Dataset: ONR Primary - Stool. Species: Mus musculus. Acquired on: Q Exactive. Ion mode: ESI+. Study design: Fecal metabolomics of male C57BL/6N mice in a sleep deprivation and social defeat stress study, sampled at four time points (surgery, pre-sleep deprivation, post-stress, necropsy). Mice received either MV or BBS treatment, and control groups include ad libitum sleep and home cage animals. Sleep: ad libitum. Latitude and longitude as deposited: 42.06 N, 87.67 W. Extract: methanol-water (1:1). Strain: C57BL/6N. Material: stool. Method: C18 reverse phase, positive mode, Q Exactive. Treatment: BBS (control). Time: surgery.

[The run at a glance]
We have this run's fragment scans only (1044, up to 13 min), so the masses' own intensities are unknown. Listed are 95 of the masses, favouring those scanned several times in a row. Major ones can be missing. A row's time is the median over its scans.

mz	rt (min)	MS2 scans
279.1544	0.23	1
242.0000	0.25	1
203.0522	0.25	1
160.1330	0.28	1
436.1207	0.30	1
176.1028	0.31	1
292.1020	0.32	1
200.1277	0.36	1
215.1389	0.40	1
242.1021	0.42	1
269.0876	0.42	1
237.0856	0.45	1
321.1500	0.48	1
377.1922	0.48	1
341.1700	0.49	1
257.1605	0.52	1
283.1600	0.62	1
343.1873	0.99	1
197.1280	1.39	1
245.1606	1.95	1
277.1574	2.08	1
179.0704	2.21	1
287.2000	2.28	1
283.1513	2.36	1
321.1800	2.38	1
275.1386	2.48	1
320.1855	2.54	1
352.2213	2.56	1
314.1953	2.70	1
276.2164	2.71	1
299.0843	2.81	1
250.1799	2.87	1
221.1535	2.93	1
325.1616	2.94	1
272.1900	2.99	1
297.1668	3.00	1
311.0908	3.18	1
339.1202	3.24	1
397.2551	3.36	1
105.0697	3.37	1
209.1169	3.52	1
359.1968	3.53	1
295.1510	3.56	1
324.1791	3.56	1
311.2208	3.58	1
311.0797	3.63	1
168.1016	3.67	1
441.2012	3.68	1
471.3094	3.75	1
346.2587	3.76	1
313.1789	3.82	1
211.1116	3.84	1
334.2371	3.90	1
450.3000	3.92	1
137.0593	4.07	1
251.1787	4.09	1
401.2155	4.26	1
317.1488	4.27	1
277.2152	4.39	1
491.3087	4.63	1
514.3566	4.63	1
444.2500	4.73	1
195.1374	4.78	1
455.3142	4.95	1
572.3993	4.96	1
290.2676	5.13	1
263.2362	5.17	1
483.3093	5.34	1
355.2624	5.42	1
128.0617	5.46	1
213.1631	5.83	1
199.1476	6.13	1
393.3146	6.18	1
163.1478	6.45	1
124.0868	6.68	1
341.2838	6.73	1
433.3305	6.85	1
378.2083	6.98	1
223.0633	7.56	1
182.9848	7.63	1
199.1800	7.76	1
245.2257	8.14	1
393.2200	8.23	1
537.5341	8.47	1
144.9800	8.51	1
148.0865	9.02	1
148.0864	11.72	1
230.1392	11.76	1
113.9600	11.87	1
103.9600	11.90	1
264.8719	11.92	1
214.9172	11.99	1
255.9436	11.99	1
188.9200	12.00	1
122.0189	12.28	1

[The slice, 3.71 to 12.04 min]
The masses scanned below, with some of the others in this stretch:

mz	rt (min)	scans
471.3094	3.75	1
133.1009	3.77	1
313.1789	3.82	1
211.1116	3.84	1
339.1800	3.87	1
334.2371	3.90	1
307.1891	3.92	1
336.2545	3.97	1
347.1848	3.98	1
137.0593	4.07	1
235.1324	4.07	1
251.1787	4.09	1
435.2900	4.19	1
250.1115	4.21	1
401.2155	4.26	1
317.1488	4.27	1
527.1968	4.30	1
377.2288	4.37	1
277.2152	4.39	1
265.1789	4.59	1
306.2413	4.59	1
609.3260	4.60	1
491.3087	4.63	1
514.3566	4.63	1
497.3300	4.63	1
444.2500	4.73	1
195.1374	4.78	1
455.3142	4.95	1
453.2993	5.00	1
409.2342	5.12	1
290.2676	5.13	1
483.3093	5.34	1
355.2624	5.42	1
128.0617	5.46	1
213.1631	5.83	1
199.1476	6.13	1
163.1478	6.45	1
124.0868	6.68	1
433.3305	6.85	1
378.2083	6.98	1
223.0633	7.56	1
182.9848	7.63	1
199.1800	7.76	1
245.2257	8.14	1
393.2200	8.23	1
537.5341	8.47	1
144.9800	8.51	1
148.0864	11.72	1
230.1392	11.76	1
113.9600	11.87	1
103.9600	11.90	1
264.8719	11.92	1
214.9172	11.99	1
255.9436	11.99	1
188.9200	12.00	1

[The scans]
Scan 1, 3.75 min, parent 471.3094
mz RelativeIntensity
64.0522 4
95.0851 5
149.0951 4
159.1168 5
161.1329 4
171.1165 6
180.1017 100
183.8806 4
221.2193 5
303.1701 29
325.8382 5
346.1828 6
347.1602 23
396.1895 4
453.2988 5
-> Best ion formula, uncertain: C29H43O5+. This scan alone may not settle the call. Some main peaks are unassigned, so the spectrum may be mixed.

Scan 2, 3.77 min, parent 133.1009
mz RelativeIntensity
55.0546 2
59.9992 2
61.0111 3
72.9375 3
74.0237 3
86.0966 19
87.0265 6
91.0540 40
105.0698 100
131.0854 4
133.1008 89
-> Neutral losses: C2H4 to 105.0698, C3H6 to 91.0540. Low-mass fragments fit 105.0698 C8H9+, 91.0540 C7H7+.

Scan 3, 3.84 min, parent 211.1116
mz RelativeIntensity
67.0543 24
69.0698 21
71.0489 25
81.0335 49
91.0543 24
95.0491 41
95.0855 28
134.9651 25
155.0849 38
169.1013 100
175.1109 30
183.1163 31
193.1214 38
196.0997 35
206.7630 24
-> The ion is C15H15O+.
Fragment ions:
67.0543 = C5H7+
69.0698 = C5H9+
71.0489 = C4H7O+
81.0335 = C5H5O+
91.0543 = C7H7+
95.0491 = C6H7O+
95.0855 = C7H11+
155.0849 = C12H11+ loss of C3H4O
169.1013 = C13H13+ loss of C2H2O
183.1163 = C14H15+ loss of CO

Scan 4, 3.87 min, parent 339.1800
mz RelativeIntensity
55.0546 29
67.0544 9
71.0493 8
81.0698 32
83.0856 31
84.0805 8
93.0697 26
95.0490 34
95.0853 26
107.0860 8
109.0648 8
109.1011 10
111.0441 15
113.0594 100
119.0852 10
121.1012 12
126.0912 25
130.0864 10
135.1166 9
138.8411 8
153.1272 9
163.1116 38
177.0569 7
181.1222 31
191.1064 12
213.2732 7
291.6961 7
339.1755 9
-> The ion is C18H27O6+.
Fragment ions:
55.0546 = C4H7+
67.0544 = C5H7+
71.0493 = C4H7O+
81.0698 = C6H9+
83.0856 = C6H11+
93.0697 = C7H9+
95.0490 = C6H7O+
95.0853 = C7H11+
107.0860 = C8H11+
109.0648 = C7H9O+
109.1011 = C8H13+
111.0441 = C6H7O2+
113.0594 = C6H9O2+
119.0852 = C9H11+
121.1012 = C9H13+
135.1166 = C10H15+
153.1272 = C10H17O+
163.1116 = C11H15O+
181.1222 = C11H17O2+
191.1064 = C12H15O2+
339.1755 = C18H27O6+ precursor
Structure candidates for C18H26O6 [M+H]+, most likely first:
pinolidoxin, CC=CC=CC(=O)OC1CCC=CC(O)C(O)C(CCC)OC1=O, p=10%
something else, p=90%

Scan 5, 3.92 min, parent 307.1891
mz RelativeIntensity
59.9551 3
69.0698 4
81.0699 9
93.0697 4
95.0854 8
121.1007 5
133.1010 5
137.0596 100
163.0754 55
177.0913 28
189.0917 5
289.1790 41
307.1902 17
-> The ion is C18H27O4+.
Fragment ions:
69.0698 = C5H9+
81.0699 = C6H9+
93.0697 = C7H9+
95.0854 = C7H11+
121.1007 = C9H13+
133.1010 = C10H13+
137.0596 = C8H9O2+
163.0754 = C10H11O2+
177.0913 = C11H13O2+
289.1790 = C18H25O3+ loss of H2O
307.1902 = C18H27O4+ precursor

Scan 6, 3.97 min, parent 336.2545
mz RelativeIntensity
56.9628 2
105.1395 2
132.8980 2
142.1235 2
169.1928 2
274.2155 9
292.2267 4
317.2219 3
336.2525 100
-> The ion is C20H34NO3+. This scan alone may not settle the call.

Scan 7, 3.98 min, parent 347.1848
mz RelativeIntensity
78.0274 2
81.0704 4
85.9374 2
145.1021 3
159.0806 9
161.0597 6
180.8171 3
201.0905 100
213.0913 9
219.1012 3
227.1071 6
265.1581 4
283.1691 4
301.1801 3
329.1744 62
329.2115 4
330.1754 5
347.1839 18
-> The ion is C20H27O5+. Likely class: Prenol lipids.
Fragment ions:
159.0806 = C11H11O+
161.0597 = C10H9O2+
201.0905 = C13H13O2+
213.0913 = C14H13O2+
227.1071 = C15H15O2+
265.1581 = C19H21O+
329.1744 = C20H25O4+ loss of H2O
347.1839 = C20H27O5+ precursor

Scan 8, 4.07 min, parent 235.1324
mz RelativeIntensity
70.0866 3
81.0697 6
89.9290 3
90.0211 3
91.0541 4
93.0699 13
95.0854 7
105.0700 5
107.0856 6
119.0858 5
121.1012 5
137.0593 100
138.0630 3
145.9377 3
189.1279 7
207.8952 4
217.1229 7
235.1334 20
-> The ion is C14H19O3+.
Fragment ions:
81.0697 = C6H9+
93.0699 = C7H9+
95.0854 = C7H11+
105.0700 = C8H9+
107.0856 = C8H11+
119.0858 = C9H11+
121.1012 = C9H13+
137.0593 = C8H9O2+ loss of C6H10O
189.1279 = C13H17O+ loss of CH2O2
217.1229 = C14H17O2+ loss of H2O
235.1334 = C14H19O3+ precursor

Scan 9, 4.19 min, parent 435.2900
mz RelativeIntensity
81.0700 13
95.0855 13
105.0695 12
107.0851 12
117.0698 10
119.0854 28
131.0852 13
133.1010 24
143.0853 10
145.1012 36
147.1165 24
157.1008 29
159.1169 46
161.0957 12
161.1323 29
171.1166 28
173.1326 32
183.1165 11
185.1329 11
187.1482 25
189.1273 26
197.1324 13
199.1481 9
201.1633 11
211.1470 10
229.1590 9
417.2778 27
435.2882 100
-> The ion is C29H39O3+.
Fragment ions:
81.0700 = C6H9+
95.0855 = C7H11+
105.0695 = C8H9+
107.0851 = C8H11+
117.0698 = C9H9+
119.0854 = C9H11+
131.0852 = C10H11+
133.1010 = C10H13+
143.0853 = C11H11+
145.1012 = C11H13+
147.1165 = C11H15+
157.1008 = C12H13+
159.1169 = C12H15+
161.0957 = C11H13O+
161.1323 = C12H17+
171.1166 = C13H15+
173.1326 = C13H17+
183.1165 = C14H15+
185.1329 = C14H17+
187.1482 = C14H19+
189.1273 = C13H17O+
197.1324 = C15H17+
199.1481 = C15H19+
201.1633 = C15H21+
211.1470 = C16H19+
229.1590 = C16H21O+
417.2778 = C29H37O2+ loss of H2O
435.2882 = C29H39O3+ precursor

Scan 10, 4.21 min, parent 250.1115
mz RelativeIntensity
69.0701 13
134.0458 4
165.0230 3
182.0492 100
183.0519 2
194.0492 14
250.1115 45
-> The ion is C11H16N5S+.
Fragment ions:
69.0701 = C5H9+
182.0492 = C6H8N5S+ loss of C5H8
194.0492 = C7H8N5S+ loss of C4H8
250.1115 = C11H16N5S+ precursor

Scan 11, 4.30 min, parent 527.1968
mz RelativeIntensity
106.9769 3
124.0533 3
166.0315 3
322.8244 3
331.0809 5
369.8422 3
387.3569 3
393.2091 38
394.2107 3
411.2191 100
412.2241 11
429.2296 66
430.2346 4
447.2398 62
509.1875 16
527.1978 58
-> Formula only (level 4): ion C24H28FN8O3S+; adduct uncertain.
Fragment ions:
447.2398 = C24H28FN8+ loss of SO3
509.1875 = C24H26FN8O2S+ loss of H2O
527.1978 = C24H28FN8O3S+ precursor

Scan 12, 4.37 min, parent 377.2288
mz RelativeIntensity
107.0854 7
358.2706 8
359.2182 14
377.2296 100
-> C20H34NaO5+; most likely C20H34O5 as [M+Na]+. No structure assigned.
Fragment ions:
107.0854 = C8H11+
359.2182 = C20H32NaO4+ loss of H2O
377.2296 = C20H34NaO5+ precursor
Structure candidates for C20H34O5 [M+Na]+, most likely first:
alprostadil, CCCCCC(O)C=CC1C(O)CC(=O)C1CCCCCCC(=O)O, p=34%
something else, p=66%

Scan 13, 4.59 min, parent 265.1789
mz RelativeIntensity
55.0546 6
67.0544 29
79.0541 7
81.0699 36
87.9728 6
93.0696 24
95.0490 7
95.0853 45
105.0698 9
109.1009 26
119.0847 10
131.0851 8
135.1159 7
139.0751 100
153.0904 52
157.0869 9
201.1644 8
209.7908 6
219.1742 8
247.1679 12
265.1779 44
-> The ion is C16H25O3+.
Fragment ions:
55.0546 = C4H7+
67.0544 = C5H7+
79.0541 = C6H7+
81.0699 = C6H9+
93.0696 = C7H9+
95.0490 = C6H7O+
95.0853 = C7H11+
105.0698 = C8H9+
109.1009 = C8H13+
119.0847 = C9H11+
131.0851 = C10H11+
135.1159 = C10H15+
139.0751 = C8H11O2+
153.0904 = C9H13O2+
201.1644 = C15H21+ loss of CH2O2 + H2O
219.1742 = C15H23O+ loss of CH2O2
247.1679 = C16H23O2+ loss of H2O
265.1779 = C16H25O3+ precursor

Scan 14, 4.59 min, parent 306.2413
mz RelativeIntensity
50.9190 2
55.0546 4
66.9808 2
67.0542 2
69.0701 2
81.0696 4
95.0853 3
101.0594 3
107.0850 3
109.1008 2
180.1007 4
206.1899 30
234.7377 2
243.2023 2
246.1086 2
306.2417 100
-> The ion is C19H32NO2+.
Fragment ions:
55.0546 = C4H7+
67.0542 = C5H7+
69.0701 = C5H9+
81.0696 = C6H9+
95.0853 = C7H11+
101.0594 = C5H9O2+
107.0850 = C8H11+
109.1008 = C8H13+
180.1007 = C10H14NO2+
206.1899 = C14H24N+
306.2417 = C19H32NO2+ precursor

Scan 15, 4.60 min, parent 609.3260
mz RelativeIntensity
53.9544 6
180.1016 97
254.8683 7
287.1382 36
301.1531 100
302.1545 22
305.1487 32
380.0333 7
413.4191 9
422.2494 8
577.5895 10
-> C33H45N4O7+; most likely C33H44N4O7 as [M+H]+. No structure assigned. Likely class: Tetrapyrroles and derivatives.
Fragment ions:
180.1016 = C10H14NO2+
287.1382 = C16H19N2O3+
301.1531 = C17H21N2O3+
305.1487 = C16H21N2O4+
Structure candidates for C33H44N4O7 [M+H]+, most likely first:
C=CC1=C(C)C(Cc2[nH]c(Cc3[nH]c(CC4NC(=O)C(C)C4CCO)c(C)c3CCC(=O)O)c(CCC(=O)O)c2C)NC1=O, p=12%
something else, p=88%

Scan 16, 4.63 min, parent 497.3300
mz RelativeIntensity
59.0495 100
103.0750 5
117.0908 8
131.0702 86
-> The ion is C24H49O10+.
Fragment ions:
59.0495 = C3H7O+
103.0750 = C5H11O2+
117.0908 = C6H13O2+
131.0702 = C6H11O3+

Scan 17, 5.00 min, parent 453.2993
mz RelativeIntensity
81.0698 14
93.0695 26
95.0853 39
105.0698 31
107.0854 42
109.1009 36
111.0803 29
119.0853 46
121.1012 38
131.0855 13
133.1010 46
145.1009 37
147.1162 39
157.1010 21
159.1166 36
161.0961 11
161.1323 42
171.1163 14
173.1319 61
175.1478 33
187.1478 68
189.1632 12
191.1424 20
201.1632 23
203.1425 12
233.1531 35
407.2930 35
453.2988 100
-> The ion is C29H41O4+.
Fragment ions:
81.0698 = C6H9+
93.0695 = C7H9+
95.0853 = C7H11+
105.0698 = C8H9+
107.0854 = C8H11+
109.1009 = C8H13+
111.0803 = C7H11O+
119.0853 = C9H11+
121.1012 = C9H13+
131.0855 = C10H11+
133.1010 = C10H13+
145.1009 = C11H13+
147.1162 = C11H15+
157.1010 = C12H13+
159.1166 = C12H15+
161.0961 = C11H13O+
161.1323 = C12H17+
171.1163 = C13H15+
173.1319 = C13H17+
175.1478 = C13H19+
187.1478 = C14H19+
189.1632 = C14H21+
191.1424 = C13H19O+
201.1632 = C15H21+
203.1425 = C14H19O+
233.1531 = C15H21O2+
407.2930 = C28H39O2+ loss of CH2O2
453.2988 = C29H41O4+ precursor

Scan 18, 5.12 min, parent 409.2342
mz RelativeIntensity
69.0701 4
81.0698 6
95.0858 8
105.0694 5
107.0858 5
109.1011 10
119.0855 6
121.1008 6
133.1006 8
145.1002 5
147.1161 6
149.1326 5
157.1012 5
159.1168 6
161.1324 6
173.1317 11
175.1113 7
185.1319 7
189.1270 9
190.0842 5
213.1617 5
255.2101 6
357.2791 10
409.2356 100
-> C24H34NaO4+; most likely C24H34O4 as [M+Na]+. No structure assigned.
Fragment ions:
69.0701 = C5H9+
81.0698 = C6H9+
95.0858 = C7H11+
105.0694 = C8H9+
107.0858 = C8H11+
109.1011 = C8H13+
119.0855 = C9H11+
121.1008 = C9H13+
133.1006 = C10H13+
145.1002 = C11H13+
147.1161 = C11H15+
149.1326 = C11H17+
157.1012 = C12H13+
159.1168 = C12H15+
161.1324 = C12H17+
173.1317 = C13H17+
175.1113 = C12H15O+
185.1319 = C14H17+
189.1270 = C13H17O+
255.2101 = C19H27+
409.2356 = C24H34NaO4+ precursor
Structure candidates for C24H34O4 [M+Na]+, most likely first:
Bufalin, CC12CCC(O)CC1CCC1C2CCC2(C)C(c3ccc(=O)oc3)CCC12O, p=23%
something else, p=77%

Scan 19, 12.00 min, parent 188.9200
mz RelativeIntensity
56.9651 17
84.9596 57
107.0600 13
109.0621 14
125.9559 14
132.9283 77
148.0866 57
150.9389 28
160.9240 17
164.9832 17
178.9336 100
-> Reads as inorganic or metal-containing ion.

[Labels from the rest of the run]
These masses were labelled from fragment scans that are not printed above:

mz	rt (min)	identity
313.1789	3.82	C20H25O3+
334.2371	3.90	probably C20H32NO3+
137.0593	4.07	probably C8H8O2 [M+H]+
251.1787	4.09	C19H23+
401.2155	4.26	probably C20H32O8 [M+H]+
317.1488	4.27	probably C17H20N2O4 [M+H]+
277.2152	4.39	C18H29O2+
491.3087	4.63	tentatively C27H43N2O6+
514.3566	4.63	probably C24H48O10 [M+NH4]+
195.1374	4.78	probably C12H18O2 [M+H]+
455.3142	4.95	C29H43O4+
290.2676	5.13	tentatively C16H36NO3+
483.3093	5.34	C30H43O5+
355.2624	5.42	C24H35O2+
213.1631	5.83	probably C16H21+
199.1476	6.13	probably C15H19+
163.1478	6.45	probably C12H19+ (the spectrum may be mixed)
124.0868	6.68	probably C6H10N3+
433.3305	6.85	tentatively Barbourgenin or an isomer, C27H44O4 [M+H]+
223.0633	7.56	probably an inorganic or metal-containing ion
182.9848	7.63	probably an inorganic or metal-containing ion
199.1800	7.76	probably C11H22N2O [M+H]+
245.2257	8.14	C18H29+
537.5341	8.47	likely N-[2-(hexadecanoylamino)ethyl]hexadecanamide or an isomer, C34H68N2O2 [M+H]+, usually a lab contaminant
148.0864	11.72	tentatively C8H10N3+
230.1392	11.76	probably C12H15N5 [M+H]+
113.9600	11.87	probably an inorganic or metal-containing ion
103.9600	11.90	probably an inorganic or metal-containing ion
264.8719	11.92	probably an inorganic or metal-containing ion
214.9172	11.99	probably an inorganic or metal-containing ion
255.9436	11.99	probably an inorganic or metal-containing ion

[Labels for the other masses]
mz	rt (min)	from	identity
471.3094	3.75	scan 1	tentatively C29H43O5+ (the spectrum may be mixed)
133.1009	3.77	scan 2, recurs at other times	unlabelled (perhaps background, or a peak's tail)
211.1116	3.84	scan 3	C15H15O+
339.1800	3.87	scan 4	C18H27O6+
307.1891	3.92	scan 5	C18H27O4+
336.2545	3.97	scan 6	probably C20H34NO3+
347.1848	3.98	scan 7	C20H27O5+
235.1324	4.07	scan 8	C14H19O3+
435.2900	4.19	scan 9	C29H39O3+
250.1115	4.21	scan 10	C11H16N5S+
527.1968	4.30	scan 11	C24H28FN8O3S+
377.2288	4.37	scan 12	probably C20H34O5 [M+Na]+
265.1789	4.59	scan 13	C16H25O3+
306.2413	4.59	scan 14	C19H32NO2+
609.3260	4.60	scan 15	probably C33H44N4O7 [M+H]+
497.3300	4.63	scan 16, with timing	probably [M+H]+ of the molecule that gives 514.3566 (C24H48O10)
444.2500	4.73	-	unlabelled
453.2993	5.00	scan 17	C29H41O4+
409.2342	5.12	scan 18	probably C24H34O4 [M+Na]+
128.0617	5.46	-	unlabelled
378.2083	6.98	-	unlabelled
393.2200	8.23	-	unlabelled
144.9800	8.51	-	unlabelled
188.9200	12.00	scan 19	probably an inorganic or metal-containing ion

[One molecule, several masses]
- At 4.63 min, 2 masses probably come from one molecule, C24H48O10: 514.3566 [M+NH4]+ and 497.3300 [M+H]+.